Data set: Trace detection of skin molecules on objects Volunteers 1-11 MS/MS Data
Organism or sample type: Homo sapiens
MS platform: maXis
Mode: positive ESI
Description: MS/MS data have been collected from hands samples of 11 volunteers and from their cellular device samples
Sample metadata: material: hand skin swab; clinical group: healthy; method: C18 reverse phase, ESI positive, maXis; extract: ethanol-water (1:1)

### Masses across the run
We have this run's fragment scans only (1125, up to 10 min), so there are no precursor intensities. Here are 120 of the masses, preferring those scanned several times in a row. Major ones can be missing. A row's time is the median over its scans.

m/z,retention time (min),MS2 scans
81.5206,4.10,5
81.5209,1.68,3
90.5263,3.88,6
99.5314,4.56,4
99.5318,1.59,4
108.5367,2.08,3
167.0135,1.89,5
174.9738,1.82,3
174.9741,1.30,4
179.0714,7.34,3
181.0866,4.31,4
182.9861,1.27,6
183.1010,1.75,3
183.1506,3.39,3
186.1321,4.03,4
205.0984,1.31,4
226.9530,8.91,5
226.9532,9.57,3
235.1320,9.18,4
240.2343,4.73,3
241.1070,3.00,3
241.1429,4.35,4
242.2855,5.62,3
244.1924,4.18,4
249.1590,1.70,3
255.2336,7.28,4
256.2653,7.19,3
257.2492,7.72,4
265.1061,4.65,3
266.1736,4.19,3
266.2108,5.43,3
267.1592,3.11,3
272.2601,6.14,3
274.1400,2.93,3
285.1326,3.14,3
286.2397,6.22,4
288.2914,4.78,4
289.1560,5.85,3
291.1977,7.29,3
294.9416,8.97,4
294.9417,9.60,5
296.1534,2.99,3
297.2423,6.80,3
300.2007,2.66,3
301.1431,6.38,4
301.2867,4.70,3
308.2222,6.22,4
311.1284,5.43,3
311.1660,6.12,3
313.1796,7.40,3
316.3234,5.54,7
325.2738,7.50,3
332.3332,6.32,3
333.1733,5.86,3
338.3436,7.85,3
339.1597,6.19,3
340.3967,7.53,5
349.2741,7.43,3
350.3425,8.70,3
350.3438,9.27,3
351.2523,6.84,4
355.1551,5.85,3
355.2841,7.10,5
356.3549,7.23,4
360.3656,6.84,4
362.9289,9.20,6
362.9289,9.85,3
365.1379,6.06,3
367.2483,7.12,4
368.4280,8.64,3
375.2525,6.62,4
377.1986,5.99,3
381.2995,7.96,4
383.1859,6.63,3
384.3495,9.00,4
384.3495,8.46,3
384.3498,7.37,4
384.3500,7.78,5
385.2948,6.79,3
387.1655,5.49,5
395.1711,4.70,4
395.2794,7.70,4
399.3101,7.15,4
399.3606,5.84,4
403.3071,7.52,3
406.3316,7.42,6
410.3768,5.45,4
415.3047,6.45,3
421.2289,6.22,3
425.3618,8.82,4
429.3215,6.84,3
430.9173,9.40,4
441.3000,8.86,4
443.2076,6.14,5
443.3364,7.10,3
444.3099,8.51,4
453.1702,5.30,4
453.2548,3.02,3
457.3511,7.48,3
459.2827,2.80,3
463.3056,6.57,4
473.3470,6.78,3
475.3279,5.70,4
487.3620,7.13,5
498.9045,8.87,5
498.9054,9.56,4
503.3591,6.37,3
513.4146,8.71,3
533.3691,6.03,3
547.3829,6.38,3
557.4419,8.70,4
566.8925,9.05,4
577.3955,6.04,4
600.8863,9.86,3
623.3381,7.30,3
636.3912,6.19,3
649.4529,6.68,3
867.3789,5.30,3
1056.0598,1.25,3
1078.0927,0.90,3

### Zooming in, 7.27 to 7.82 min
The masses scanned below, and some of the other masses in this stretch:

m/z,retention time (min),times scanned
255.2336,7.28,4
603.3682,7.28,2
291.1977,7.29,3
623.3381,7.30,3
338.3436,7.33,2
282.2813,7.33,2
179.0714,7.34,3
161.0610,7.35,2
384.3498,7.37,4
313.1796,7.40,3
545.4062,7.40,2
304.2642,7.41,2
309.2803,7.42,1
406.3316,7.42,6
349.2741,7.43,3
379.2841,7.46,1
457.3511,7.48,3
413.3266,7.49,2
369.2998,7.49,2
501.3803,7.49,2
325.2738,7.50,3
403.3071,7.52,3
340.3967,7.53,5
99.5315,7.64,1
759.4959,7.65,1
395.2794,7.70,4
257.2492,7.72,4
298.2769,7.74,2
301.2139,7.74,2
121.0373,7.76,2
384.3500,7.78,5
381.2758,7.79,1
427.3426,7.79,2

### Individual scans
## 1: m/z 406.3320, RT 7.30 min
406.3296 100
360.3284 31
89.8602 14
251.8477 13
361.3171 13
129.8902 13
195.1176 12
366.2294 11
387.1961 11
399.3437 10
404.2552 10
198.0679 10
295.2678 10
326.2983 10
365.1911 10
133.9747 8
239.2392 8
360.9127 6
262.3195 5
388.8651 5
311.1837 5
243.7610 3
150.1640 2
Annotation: Tentative composition C23H45NNaO3+. Another ion of the same compound would help confirm this.

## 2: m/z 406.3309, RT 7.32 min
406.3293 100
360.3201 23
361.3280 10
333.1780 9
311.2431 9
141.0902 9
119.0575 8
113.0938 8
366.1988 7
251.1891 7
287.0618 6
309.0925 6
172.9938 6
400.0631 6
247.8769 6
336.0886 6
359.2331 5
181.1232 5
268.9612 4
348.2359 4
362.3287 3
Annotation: The ion is C23H45NNaO3+. Another ion of the same compound would help confirm this.

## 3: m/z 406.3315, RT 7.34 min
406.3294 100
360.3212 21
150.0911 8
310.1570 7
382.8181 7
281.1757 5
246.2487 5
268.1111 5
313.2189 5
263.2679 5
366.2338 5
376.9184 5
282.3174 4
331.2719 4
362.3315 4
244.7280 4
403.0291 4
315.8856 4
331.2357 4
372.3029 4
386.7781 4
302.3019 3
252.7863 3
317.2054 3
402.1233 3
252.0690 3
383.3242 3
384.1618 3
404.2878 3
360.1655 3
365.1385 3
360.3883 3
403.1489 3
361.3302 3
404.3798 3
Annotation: The ion is C23H45NNaO3+. Another ion of the same compound would help confirm this.

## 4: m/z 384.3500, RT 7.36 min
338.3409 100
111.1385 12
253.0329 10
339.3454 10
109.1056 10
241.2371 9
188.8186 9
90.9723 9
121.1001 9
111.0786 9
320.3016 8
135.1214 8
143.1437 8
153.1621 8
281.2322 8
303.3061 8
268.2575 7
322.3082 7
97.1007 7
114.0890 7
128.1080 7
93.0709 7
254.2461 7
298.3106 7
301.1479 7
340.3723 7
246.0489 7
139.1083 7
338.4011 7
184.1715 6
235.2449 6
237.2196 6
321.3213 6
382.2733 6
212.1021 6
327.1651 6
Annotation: The ion is C23H46NO3+. Confidence 0.98.
Peak formulas, by exact mass: m/z 93.0709 C7H9+; m/z 97.1007 C7H13+; m/z 121.1001 C9H13+; m/z 128.1080 C7H14NO+; m/z 143.1437 C9H19O+; m/z 237.2196 C16H29O+; m/z 254.2461 C16H32NO+; m/z 298.3106 C19H40NO+ loss of C4H6O2; m/z 303.3061 C22H39+; m/z 322.3082 C21H40NO+ loss of C2H6O2; m/z 338.3409 C22H44NO+ loss of CH2O2

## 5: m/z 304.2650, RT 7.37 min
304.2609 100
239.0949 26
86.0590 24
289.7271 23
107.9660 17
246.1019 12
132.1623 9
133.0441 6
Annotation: Tentative composition C18H35NNaO+. Another ion of the same compound would help confirm this.

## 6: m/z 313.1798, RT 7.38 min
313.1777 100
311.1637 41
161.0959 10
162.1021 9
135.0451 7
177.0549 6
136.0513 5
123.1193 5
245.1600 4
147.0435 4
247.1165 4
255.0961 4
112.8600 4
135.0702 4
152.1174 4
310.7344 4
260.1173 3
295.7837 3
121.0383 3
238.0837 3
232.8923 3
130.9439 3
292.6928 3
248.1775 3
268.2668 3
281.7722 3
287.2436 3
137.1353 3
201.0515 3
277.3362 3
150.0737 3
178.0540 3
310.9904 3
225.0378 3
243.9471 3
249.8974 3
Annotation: The ion is C18H26NaO3+. Another ion of the same compound would help confirm this.

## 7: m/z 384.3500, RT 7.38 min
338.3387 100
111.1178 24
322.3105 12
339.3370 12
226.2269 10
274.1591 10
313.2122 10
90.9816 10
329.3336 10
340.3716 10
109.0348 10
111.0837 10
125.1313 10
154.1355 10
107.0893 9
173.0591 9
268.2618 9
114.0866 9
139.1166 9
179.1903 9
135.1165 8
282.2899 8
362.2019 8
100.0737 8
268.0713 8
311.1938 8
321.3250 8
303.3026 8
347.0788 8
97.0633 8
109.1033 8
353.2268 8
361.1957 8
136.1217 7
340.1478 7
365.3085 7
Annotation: The ion is C23H46NO3+.

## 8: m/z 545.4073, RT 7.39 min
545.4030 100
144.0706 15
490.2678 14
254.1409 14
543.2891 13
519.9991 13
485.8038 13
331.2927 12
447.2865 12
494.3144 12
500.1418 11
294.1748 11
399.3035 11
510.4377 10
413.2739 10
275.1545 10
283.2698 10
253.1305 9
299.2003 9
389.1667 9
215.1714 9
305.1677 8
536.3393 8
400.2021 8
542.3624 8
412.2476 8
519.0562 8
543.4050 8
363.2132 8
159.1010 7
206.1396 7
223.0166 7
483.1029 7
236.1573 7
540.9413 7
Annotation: Tentative composition C28H58NaO8+. Another ion of the same compound would help confirm this.

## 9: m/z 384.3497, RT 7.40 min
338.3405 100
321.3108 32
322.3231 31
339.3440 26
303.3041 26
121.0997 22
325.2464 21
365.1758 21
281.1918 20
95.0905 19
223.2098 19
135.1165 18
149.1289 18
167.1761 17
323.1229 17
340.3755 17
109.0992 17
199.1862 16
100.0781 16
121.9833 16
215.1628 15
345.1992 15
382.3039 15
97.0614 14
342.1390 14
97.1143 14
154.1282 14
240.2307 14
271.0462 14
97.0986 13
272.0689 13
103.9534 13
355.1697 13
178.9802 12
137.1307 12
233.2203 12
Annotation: The ion is C23H46NO3+.

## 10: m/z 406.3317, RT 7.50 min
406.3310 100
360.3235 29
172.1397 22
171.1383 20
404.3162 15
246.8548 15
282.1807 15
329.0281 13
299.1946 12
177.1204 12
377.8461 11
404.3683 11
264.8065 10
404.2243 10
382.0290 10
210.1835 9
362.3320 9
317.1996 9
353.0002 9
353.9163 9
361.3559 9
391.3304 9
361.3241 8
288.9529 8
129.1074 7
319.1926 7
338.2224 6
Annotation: Tentative composition C23H45NNaO3+. Another ion of the same compound would help confirm this.

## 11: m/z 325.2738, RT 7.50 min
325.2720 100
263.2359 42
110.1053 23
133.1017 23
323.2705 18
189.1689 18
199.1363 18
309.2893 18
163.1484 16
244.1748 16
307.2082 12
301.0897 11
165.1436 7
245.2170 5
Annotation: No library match. No formula scored well. By mass alone: 163.1484 C12H19+.

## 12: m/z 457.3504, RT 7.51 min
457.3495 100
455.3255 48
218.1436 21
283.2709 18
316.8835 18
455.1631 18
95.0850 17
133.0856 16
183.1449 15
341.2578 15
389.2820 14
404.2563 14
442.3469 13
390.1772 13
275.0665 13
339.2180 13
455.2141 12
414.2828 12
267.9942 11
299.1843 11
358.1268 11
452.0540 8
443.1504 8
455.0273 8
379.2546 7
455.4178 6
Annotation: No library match. No formula scored well. Mass differences fit C5H8 to 389.2820. By mass alone: 95.0850 C7H11+.

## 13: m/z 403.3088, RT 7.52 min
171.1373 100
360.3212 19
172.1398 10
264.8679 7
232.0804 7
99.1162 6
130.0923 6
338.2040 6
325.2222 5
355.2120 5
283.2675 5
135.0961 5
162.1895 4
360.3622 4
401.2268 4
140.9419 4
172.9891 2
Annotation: [M+H]+ of C22H42O6; a weak lead is Triethylene glycol bis(2-ethylhexanoate), CCCCC(CC)C(=O)OCCOCCOCCOC(=O)C(CC)CCCC or something close to it. This scan alone may not settle the call. Confidence 0.53.
Peak formulas, by exact mass: m/z 99.1162 C7H15+; m/z 171.1373 C10H19O2+
Candidates for C22H42O6 [M+H]+, with the chance of each: Triethylene glycol bis(2-ethylhexanoate), CCCCC(CC)C(=O)OCCOCCOCCOC(=O)C(CC)CCCC 12%; 2-[2-[2-(2-ethylhexanoyloxy)ethoxy]ethoxy]ethyl octanoate, CCCCCCCC(=O)OCCOCCOCCOC(=O)C(CC)CCCC 3%; something else 85%

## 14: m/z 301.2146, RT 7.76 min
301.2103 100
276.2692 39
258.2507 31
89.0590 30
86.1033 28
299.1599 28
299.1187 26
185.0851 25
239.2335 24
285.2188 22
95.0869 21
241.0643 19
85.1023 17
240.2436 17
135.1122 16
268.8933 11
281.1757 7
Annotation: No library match. No formula scored well. By mass alone: 89.0590 C4H9O2+.

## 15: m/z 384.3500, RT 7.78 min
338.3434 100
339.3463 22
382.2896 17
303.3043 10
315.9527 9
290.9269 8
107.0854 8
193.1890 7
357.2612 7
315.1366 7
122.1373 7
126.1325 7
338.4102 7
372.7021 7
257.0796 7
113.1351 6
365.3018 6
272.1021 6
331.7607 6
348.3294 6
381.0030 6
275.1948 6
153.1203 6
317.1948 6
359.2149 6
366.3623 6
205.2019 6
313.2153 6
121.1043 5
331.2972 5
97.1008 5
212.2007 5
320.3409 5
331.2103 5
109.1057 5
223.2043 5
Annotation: The ion is C23H46NO3+. Confidence 0.98.
Peak formulas, by exact mass: m/z 97.1008 C7H13+; m/z 107.0854 C8H11+; m/z 212.2007 C13H26NO+; m/z 223.2043 C15H27O+; m/z 303.3043 C22H39+; m/z 331.2972 C23H39O+ loss of 2 H2O + NH3; m/z 338.3434 C22H44NO+ loss of CH2O2

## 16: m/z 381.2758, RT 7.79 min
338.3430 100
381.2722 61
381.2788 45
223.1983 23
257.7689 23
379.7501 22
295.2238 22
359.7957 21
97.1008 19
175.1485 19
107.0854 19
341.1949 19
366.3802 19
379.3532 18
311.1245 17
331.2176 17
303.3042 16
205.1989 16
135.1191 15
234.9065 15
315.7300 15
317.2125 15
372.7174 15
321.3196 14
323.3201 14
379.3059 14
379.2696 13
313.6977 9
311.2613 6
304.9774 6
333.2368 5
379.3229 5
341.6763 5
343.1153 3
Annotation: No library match. No formula scored well. By mass alone: 107.0854 C8H11+, 97.1008 C7H13+.

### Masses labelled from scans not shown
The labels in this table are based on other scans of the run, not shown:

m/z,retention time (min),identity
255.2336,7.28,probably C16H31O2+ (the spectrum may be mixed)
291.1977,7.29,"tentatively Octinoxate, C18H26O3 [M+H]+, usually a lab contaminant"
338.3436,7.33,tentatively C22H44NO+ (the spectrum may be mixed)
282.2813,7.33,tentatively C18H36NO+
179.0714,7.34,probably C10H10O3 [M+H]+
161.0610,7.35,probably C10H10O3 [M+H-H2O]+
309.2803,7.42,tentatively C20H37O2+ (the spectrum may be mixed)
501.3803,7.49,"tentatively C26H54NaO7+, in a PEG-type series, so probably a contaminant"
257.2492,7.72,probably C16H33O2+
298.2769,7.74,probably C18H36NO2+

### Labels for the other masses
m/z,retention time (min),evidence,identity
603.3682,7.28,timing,"probably [2M+Na]+ of the molecule that gives 291.1977 (tentatively Octinoxate), usually a lab contaminant"
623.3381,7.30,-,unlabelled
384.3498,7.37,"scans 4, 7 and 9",C23H46NO3+
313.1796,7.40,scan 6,probably C18H26NaO3+
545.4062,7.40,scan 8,"tentatively C28H58NaO8+, in a PEG-type series, so probably a contaminant"
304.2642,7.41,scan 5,tentatively C18H35NNaO+
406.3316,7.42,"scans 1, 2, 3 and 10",tentatively C23H45NNaO3+
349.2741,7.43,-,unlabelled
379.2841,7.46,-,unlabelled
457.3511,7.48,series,"likely a PEG-type polymer or detergent, one of a series with steps of C2H4O"
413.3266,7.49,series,"likely a PEG-type polymer or detergent, one of a series with steps of C2H4O"
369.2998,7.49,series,"likely a PEG-type polymer or detergent, one of a series with steps of C2H4O"
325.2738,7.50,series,"likely a PEG-type polymer or detergent, one of a series with steps of C2H4O"
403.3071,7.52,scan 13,"tentatively Triethylene glycol bis(2-ethylhexanoate) or an isomer, C22H42O6 [M+H]+, usually a lab contaminant"
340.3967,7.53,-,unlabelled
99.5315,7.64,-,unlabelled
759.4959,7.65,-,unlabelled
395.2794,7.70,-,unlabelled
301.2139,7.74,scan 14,unlabelled
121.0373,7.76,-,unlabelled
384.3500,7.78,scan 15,C23H46NO3+
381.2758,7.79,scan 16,unlabelled
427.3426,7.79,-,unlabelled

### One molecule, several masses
- At 7.29 min, 2 masses probably come from one molecule, tentatively Octinoxate (C18H26O3), usually a lab contaminant: 291.1977 [M+H]+ and 603.3682 [2M+Na]+.